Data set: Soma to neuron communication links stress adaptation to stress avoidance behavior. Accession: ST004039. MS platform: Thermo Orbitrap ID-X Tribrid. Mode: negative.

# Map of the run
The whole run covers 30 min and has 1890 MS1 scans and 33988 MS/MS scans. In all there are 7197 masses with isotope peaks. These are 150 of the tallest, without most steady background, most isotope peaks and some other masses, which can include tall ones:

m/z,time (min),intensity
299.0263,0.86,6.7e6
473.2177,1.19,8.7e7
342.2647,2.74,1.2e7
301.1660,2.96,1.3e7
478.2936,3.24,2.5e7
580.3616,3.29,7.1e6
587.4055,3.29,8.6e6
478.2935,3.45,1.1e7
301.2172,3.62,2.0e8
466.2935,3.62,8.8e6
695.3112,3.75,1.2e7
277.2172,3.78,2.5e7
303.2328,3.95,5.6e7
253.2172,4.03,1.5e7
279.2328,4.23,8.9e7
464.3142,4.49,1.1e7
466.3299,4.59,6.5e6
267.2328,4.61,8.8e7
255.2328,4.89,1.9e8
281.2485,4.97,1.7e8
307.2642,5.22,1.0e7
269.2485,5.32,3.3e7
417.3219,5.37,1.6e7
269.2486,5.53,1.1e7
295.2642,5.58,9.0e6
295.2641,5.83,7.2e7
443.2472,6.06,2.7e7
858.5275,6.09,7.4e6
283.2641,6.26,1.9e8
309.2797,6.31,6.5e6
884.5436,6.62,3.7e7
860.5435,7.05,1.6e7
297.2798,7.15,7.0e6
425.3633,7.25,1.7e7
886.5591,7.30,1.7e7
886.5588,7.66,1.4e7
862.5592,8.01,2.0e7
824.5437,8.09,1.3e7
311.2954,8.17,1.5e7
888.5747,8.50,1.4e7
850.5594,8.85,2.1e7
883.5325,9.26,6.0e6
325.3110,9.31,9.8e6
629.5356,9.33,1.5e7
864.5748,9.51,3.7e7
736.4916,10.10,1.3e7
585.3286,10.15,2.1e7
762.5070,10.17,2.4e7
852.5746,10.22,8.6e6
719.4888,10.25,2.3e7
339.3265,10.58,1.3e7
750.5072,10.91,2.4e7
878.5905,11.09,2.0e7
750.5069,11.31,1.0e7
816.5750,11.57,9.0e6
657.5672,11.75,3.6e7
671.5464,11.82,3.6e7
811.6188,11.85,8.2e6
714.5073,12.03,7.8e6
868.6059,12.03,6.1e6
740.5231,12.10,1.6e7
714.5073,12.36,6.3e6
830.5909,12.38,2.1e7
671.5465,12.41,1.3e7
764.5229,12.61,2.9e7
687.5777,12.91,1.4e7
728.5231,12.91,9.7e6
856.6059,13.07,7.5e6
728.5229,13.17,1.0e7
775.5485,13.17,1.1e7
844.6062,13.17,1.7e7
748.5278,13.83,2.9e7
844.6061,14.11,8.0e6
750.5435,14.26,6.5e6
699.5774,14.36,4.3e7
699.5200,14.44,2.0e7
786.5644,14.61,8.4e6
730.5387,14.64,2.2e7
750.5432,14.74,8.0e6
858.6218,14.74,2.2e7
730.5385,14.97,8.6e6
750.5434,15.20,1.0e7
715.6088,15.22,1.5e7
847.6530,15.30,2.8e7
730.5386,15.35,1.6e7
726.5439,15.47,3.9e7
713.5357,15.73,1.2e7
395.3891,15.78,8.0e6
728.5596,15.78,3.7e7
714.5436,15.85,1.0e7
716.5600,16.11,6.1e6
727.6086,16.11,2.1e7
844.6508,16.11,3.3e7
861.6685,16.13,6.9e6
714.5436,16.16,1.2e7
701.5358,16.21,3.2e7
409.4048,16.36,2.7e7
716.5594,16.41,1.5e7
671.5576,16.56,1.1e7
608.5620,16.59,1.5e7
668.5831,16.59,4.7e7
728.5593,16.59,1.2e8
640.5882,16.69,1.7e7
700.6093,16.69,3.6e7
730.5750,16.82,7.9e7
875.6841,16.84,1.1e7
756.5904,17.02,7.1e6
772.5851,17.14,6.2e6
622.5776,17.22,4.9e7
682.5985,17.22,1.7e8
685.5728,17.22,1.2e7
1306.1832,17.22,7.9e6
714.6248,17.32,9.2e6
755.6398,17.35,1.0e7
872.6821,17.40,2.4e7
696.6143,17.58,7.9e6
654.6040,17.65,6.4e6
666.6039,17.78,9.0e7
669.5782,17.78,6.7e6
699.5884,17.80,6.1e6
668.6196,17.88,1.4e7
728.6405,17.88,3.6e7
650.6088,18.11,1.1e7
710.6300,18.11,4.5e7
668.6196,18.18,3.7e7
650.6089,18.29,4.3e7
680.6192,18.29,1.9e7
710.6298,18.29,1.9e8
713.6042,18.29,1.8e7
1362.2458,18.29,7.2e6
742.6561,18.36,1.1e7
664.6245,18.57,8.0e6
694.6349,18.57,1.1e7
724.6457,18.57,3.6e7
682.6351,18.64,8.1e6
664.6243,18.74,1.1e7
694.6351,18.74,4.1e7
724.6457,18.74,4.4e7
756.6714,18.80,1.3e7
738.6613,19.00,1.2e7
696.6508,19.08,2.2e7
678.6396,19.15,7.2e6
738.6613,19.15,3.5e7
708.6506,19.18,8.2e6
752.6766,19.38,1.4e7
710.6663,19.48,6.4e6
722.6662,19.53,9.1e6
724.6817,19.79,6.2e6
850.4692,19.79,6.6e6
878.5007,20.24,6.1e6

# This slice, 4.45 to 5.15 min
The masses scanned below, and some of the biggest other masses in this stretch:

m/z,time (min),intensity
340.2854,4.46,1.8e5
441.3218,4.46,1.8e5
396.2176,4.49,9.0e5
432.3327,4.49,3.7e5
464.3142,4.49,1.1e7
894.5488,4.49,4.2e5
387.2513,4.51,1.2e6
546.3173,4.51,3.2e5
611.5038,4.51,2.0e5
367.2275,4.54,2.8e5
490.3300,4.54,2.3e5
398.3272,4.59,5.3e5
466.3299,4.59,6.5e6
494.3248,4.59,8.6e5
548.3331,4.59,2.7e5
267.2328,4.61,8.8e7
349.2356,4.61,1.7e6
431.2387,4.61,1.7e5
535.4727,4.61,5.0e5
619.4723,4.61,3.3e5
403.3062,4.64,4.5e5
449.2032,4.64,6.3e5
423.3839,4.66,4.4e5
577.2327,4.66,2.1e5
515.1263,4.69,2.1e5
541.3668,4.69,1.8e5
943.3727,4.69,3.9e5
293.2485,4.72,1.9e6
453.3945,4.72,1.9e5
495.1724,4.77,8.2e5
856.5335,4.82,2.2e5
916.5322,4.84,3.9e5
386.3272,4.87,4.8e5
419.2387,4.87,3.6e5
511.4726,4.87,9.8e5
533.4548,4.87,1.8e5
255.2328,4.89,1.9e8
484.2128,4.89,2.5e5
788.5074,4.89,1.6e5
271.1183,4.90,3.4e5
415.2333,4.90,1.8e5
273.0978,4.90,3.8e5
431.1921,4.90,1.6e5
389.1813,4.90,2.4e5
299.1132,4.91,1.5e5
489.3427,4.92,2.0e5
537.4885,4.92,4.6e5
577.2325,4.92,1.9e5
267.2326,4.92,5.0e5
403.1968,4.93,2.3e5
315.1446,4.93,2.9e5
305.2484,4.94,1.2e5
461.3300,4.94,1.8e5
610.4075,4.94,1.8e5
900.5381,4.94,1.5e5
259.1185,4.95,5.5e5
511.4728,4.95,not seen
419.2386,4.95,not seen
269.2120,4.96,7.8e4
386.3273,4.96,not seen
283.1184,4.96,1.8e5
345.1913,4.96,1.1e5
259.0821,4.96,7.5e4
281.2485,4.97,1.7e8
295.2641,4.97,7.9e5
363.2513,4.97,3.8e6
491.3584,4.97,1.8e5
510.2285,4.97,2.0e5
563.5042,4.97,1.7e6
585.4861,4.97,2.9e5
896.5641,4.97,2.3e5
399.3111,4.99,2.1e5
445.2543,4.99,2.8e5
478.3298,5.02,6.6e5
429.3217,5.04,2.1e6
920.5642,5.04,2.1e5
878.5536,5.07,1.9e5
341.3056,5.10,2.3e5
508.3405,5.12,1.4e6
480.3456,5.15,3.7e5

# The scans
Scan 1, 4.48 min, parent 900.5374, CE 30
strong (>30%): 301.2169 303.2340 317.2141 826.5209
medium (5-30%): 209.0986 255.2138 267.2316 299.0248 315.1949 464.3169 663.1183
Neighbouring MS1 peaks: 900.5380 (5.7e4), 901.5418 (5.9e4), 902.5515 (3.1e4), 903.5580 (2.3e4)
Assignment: Probably PC 40:10;O, C48H76NO9P, as [M+CH3COO]-. This scan alone may not settle the call. Confidence 0.80.
Annotated peaks: 464.3169 C30H42NO3-; 317.2141 C23H27N-•; 315.1949 C13H32O6P-; 301.2169 C20H29O2-

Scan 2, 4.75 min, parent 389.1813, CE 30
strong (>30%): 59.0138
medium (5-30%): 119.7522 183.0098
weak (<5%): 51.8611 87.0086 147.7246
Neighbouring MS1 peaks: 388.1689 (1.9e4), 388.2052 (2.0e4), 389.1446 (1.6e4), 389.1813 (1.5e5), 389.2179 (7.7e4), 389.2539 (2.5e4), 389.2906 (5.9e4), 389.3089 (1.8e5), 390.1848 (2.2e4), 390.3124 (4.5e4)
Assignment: Tentative composition C18H29O9-. Confidence 0.81. The spectrum may be mixed.
Annotated peaks: 87.0086 C3H3O3-; 59.0138 C2H3O2-

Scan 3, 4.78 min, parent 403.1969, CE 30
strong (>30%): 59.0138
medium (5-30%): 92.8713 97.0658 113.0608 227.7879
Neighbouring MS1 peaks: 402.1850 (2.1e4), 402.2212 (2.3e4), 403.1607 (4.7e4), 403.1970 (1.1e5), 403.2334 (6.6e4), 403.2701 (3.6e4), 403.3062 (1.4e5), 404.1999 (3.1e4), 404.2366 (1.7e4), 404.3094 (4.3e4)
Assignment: Ion formula C19H31O9-; adduct and structure open. Confidence 0.99.
Annotated peaks: 113.0608 C6H9O2-; 97.0658 C6H9O-; 59.0138 C2H3O2-

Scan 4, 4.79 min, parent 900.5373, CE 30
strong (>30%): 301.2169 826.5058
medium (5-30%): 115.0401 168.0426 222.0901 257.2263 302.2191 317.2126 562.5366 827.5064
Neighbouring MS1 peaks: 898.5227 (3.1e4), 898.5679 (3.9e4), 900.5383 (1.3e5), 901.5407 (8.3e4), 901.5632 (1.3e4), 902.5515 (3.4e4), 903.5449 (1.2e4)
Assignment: [M+CH3COO]- of PC 40:10;O, C48H76NO9P. Confidence 0.93.
Annotated peaks: 562.5366 C40H68N-; 317.2126 C20H29O3-; 301.2169 C20H29O2-; 222.0901 C8H17NO4P-; 168.0426 C4H11NO4P-; 115.0401 C5H7O3-

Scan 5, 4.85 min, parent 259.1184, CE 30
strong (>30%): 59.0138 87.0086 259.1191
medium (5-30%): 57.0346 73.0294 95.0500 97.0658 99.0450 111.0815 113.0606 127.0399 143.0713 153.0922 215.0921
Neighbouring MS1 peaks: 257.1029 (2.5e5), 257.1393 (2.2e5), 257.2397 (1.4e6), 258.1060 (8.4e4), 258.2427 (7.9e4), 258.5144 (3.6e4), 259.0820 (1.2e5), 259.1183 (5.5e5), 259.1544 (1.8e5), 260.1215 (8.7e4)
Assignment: Ion formula C12H19O6-; adduct and structure open. Confidence 0.99.
Annotated peaks: 259.1191 C12H19O6- (precursor); 215.0921 C10H15O5- (C2H4O lost); 153.0922 C9H13O2-; 143.0713 C7H11O3-; 127.0399 C6H7O3-; 113.0606 C6H9O2-; 111.0815 C7H11O-; 99.0450 C5H7O2-; 97.0658 C6H9O-; 95.0500 C6H7O-; 87.0086 C3H3O3-; 73.0294 C3H5O2-; 59.0138 C2H3O2-; 57.0346 C3H5O-

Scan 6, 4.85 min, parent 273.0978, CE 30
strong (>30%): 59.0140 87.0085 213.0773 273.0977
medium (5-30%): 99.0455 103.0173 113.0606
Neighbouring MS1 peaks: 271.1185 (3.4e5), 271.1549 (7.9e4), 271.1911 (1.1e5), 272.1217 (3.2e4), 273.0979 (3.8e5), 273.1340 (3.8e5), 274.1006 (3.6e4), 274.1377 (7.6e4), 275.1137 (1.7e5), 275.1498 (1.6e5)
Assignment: Ion formula C12H17O7-; adduct and structure open. Confidence 0.99.
Annotated peaks: 273.0977 C12H17O7- (precursor); 213.0773 C10H13O5- (C2H4O2 lost); 113.0606 C6H9O2-; 99.0455 C5H7O2-; 87.0085 C3H3O3-; 59.0140 C2H3O2-

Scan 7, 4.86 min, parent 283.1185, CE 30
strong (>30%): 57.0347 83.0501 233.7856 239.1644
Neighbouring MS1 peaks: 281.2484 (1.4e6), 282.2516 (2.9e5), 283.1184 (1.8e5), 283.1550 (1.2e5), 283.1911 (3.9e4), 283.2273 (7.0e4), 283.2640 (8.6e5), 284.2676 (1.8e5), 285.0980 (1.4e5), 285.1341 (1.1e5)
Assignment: Ion formula C14H19O6-; adduct and structure open. Confidence 0.97.
Annotated peaks: 83.0501 C5H7O-; 57.0347 C3H5O-

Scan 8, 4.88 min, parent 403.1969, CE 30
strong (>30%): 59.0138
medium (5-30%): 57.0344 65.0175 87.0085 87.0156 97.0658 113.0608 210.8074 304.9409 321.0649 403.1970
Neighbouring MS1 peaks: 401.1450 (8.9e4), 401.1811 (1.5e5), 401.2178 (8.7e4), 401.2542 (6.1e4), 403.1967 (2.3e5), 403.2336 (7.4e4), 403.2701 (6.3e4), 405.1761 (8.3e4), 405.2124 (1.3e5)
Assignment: Ion formula C19H31O9-; adduct and structure open. Confidence 0.99.
Annotated peaks: 403.1970 C19H31O9- (precursor); 113.0608 C6H9O2-; 97.0658 C6H9O-; 87.0085 C3H3O3-; 59.0138 C2H3O2-; 57.0344 C3H5O-

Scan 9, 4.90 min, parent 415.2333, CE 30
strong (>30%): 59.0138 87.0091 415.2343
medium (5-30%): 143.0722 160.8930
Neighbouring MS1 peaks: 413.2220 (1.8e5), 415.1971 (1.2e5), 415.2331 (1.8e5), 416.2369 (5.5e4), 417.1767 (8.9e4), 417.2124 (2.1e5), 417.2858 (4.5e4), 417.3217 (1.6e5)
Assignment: Tentative composition C21H35O8-. Confidence 0.75.
Annotated peaks: 415.2343 C21H35O8- (precursor); 143.0722 C7H11O3-; 87.0091 C3H3O3-; 59.0138 C2H3O2-
Candidates for C20H34O6 [M+HCOO]-, with the chance of each: Platenolide II, CCC1CC(C)C(O)C=CC=CCC(C)OC(=O)CC(O)C(OC)C1O 48%; something else 52%

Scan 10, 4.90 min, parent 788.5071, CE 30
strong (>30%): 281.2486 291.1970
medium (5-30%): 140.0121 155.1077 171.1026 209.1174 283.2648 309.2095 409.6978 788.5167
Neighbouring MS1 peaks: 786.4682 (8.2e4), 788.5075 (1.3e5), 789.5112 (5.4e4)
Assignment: No formula scored well. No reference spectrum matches. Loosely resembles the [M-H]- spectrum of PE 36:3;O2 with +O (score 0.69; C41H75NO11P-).

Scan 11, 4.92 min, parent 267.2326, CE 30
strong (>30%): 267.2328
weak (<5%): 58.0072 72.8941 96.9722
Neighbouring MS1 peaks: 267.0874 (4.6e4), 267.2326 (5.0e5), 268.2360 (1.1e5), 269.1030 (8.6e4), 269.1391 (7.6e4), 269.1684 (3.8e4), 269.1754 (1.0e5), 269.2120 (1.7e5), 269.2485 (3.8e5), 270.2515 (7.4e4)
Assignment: Tentative composition C17H31O2-. This scan alone may not settle the call.

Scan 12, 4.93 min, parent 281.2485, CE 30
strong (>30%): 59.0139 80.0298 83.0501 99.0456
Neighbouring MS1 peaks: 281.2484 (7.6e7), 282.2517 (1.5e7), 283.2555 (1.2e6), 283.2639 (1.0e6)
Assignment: Ion formula C18H33O2-; adduct and structure open. Confidence 0.99.
Annotated peaks: 99.0456 C5H7O2-; 83.0501 C5H7O-; 59.0139 C2H3O2-

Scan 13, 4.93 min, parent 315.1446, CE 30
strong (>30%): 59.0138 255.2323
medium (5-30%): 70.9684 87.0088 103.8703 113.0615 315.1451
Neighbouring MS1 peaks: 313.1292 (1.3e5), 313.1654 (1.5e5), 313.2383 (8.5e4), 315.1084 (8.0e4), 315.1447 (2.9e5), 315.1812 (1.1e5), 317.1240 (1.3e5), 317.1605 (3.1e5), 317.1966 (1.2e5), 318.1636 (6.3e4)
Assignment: Tentative composition C15H23O7-. This scan alone may not settle the call. Some main peaks are unassigned, so the spectrum may be mixed.

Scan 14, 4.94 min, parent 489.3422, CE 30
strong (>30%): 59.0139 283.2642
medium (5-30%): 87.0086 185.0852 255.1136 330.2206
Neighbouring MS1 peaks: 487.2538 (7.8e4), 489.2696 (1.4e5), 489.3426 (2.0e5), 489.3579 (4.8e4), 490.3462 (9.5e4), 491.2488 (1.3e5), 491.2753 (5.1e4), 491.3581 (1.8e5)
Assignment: Tentative composition C26H49O8-. Another ion of the same compound would help confirm this. Confidence 0.77.
Annotated peaks: 283.2642 C18H35O2-; 87.0086 C3H3O3-; 59.0139 C2H3O2-

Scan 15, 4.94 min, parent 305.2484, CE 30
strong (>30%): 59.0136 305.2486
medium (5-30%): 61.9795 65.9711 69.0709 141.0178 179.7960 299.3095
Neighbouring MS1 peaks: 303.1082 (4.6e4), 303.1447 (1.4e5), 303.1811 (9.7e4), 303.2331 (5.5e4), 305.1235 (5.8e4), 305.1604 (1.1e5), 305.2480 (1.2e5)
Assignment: Tentative composition C20H33O2-. Confidence 0.82. The spectrum may be mixed.
Annotated peaks: 305.2486 C20H33O2- (precursor); 69.0709 C5H9-; 59.0136 C2H3O2-

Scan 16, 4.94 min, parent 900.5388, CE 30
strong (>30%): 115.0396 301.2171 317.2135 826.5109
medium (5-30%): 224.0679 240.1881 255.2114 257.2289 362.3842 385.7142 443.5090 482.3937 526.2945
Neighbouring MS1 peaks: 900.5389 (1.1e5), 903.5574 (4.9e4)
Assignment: Ion formula C50H79NO11P-; adduct and structure open. This scan alone may not settle the call.

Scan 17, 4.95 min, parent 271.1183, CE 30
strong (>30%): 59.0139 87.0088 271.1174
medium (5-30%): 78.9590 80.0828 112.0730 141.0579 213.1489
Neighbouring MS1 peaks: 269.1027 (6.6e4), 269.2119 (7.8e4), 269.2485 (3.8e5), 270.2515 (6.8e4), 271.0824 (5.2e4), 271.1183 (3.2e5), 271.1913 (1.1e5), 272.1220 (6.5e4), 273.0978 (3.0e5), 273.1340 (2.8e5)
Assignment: Ion formula C13H19O6-; adduct and structure open. This scan alone may not settle the call.

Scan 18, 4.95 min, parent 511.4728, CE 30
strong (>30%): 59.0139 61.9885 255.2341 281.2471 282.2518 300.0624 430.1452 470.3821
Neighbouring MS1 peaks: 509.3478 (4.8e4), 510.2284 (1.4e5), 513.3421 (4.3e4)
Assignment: Ion formula C32H63O4-; adduct and structure open. This scan alone may not settle the call.

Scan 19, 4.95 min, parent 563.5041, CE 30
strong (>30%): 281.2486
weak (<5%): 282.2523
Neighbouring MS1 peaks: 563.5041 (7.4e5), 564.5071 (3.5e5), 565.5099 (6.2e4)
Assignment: Elutes with scan 12, and the two masses fit one molecule, C18H34O2, as [M-H]- there and [2M-H]- here. So this ion is probably C36H67O4-.
Annotated peaks: 281.2486 C18H33O2-

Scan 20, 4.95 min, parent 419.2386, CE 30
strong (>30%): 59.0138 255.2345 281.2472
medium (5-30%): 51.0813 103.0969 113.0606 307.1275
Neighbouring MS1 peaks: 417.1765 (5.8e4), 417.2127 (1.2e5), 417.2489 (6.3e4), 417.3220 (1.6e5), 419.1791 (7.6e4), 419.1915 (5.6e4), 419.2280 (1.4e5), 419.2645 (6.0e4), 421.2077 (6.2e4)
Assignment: No formula scored well. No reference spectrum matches.

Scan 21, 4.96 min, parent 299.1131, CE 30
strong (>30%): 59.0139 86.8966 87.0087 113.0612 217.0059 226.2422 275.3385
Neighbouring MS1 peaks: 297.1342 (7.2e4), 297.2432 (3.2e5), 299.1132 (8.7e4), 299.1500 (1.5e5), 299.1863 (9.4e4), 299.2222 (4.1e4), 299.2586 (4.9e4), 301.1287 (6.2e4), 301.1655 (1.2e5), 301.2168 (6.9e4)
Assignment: Tentative composition C14H19O7-. The spectrum may be mixed.

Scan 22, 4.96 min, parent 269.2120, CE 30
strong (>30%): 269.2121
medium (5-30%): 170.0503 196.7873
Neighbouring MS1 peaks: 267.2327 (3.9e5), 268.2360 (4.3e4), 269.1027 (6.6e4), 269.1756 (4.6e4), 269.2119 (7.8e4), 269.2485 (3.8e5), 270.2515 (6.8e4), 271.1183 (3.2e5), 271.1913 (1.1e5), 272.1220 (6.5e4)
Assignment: Ion formula C16H29O3-; adduct and structure open. This scan alone may not settle the call. The spectrum may be mixed.

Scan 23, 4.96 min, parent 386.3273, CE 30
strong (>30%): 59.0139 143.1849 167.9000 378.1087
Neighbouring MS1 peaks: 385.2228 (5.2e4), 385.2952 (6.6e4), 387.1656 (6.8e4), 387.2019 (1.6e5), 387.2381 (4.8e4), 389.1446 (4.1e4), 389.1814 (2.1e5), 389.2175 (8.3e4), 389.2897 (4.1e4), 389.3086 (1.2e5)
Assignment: Tentative composition C22H44NO4-. Some main peaks are unassigned, so the spectrum may be mixed.

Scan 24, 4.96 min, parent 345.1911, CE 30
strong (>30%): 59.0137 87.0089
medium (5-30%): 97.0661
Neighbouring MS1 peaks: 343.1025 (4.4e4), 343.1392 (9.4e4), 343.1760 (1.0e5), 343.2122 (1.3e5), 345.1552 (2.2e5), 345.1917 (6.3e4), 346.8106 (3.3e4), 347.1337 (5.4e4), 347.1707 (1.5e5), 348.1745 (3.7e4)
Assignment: Tentative composition C17H29O7-. Confidence 0.85. The spectrum may be mixed.
Annotated peaks: 97.0661 C6H9O-; 87.0089 C3H3O3-; 59.0137 C2H3O2-

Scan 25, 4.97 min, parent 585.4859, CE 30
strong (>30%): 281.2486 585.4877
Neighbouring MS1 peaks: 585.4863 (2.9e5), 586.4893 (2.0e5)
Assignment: Elutes with scan 12, and the two masses fit one molecule, C18H34O2, as [M-H]- there and [2M+Na-2H]- here. So this ion is probably C36H66NaO4-.
Annotated peaks: 585.4877 C36H66NaO4- (precursor); 281.2486 C18H33O2-

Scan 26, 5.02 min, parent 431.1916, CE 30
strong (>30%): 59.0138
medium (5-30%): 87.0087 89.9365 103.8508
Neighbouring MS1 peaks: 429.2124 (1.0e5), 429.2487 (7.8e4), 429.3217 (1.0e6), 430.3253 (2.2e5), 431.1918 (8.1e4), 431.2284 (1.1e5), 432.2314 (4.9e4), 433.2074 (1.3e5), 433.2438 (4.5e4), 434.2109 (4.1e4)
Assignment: Ion formula C20H31O10-; adduct and structure open. Confidence 0.95.
Annotated peaks: 87.0087 C3H3O3-; 59.0138 C2H3O2-

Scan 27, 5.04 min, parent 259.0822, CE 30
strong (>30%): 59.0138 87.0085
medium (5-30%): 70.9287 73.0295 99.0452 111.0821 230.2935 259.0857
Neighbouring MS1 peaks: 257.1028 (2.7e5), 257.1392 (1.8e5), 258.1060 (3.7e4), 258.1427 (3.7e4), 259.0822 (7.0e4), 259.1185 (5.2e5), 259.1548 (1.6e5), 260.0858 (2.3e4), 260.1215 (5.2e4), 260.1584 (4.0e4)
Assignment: No formula scored well. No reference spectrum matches. The spectrum may be mixed.

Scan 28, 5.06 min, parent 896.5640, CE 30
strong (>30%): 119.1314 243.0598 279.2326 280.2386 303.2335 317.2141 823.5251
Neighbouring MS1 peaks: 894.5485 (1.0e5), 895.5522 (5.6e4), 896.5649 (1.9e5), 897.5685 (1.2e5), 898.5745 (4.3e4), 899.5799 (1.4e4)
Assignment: Tentative composition C48H83NO12P-. This scan alone may not settle the call. Confidence 0.70.
Annotated peaks: 317.2141 C23H27N-•; 303.2335 C20H31O2-; 279.2326 C18H31O2-

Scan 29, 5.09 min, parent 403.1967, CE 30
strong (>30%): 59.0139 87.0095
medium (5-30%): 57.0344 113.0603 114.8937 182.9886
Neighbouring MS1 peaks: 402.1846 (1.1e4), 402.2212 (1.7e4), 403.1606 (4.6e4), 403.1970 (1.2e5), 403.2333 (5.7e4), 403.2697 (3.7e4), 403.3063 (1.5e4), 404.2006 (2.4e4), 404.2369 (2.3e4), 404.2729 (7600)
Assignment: Ion formula C19H31O9-; adduct and structure open. Confidence 0.96.
Annotated peaks: 113.0603 C6H9O2-; 87.0095 C3H3O3-; 59.0139 C2H3O2-; 57.0344 C3H5O-

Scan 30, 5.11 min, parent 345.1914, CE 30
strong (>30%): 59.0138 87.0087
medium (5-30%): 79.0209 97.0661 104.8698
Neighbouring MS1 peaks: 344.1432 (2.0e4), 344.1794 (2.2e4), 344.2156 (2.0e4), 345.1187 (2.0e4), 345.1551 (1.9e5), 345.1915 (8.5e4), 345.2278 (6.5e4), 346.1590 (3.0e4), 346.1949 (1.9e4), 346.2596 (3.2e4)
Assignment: Ion formula C17H29O7-; adduct and structure open. Confidence 0.93.
Annotated peaks: 97.0661 C6H9O-; 87.0087 C3H3O3-; 59.0138 C2H3O2-

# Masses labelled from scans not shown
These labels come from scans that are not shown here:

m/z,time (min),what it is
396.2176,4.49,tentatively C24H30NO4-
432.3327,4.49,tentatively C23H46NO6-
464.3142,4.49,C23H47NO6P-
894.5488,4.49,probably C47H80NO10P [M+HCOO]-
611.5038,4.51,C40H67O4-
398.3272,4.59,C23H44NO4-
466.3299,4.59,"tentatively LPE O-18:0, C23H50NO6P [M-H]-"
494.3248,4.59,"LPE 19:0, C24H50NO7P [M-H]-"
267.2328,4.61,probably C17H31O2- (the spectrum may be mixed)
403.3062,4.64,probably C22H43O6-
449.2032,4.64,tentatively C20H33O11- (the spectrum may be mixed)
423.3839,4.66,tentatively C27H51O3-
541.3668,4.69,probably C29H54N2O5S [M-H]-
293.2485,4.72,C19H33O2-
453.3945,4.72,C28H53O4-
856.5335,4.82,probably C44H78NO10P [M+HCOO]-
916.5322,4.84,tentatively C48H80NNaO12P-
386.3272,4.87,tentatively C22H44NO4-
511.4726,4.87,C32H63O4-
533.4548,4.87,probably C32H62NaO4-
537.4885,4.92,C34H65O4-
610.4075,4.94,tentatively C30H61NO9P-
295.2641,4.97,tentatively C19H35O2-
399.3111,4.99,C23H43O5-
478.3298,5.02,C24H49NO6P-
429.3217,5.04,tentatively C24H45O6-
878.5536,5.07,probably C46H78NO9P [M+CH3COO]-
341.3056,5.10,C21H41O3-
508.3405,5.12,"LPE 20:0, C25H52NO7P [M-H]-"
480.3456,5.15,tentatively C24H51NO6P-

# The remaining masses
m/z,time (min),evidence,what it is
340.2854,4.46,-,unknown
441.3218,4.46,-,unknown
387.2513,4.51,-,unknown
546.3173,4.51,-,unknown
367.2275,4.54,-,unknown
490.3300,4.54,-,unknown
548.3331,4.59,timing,probably [M-H+CH3COONa]- of the molecule that gives 466.3299 (tentatively LPE O-18:0)
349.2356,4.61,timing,probably [M-H+CH3COONa]- of the molecule that gives 267.2328 (C17H32O2)
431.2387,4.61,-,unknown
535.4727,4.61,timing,probably [2M-H]- of the molecule that gives 267.2328 (C17H32O2)
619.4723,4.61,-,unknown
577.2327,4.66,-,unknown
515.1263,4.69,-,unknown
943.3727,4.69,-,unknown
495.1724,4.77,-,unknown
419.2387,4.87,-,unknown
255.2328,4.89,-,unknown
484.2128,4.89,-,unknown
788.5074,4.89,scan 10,unknown
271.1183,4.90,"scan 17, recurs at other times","probably C13H19O6- (perhaps background, or a peak's tail)"
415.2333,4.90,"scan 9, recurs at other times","tentatively C21H35O8- (perhaps background, or a peak's tail)"
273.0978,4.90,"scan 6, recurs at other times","C12H17O7- (perhaps background, or a peak's tail)"
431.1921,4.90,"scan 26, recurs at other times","C20H31O10- (perhaps background, or a peak's tail)"
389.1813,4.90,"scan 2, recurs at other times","tentatively C18H29O9- (the spectrum may be mixed) (perhaps background, or a peak's tail)"
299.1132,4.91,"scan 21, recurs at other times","tentatively C14H19O7- (the spectrum may be mixed) (perhaps background, or a peak's tail)"
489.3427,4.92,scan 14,tentatively C26H49O8-
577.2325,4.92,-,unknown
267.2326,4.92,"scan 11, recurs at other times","tentatively C17H31O2- (perhaps background, or a peak's tail)"
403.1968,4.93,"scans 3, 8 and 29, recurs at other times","C19H31O9- (perhaps background, or a peak's tail)"
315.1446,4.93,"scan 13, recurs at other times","tentatively C15H23O7- (the spectrum may be mixed) (perhaps background, or a peak's tail)"
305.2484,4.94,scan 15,tentatively C20H33O2- (the spectrum may be mixed)
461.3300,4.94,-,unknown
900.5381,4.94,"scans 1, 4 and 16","likely PC 40:10;O, C48H76NO9P [M+CH3COO]-"
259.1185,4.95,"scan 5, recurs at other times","C12H19O6- (perhaps background, or a peak's tail)"
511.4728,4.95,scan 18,"probably C32H63O4- (not in the survey scan, so doubtful)"
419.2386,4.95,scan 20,unknown
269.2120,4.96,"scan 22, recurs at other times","probably C16H29O3- (the spectrum may be mixed) (perhaps background, or a peak's tail)"
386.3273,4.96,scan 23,"tentatively C22H44NO4- (the spectrum may be mixed) (not in the survey scan, so doubtful)"
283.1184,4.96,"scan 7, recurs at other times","C14H19O6- (perhaps background, or a peak's tail)"
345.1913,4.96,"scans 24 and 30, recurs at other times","tentatively C17H29O7- (the spectrum may be mixed) (perhaps background, or a peak's tail)"
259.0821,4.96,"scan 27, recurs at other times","unknown (perhaps background, or a peak's tail)"
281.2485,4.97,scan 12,"C18H33O2-, which with 363.2513, 563.5042 and 585.4861 fits [M-H]- of C18H34O2"
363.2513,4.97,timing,probably [M-H+CH3COONa]- of the molecule that gives 281.2485 (C18H34O2)
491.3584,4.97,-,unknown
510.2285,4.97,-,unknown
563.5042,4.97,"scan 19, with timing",probably [2M-H]- of the molecule that gives 281.2485 (C18H34O2)
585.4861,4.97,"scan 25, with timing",probably [2M+Na-2H]- of the molecule that gives 281.2485 (C18H34O2)
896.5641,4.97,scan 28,tentatively C48H83NO12P-
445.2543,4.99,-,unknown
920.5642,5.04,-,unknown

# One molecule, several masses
- At 4.59 min, 2 masses probably come from one molecule, tentatively LPE O-18:0 (C23H50NO6P): 466.3299 [M-H]- and 548.3331 [M-H+CH3COONa]-.
- At 4.61 min, 3 masses probably come from one molecule, C17H32O2: 267.2328 [M-H]-, 349.2356 [M-H+CH3COONa]- and 535.4727 [2M-H]-.
- At 4.97 min, 4 masses probably come from one molecule, C18H34O2: 281.2485 [M-H]-, 363.2513 [M-H+CH3COONa]-, 563.5042 [2M-H]- and 585.4861 [2M+Na-2H]-.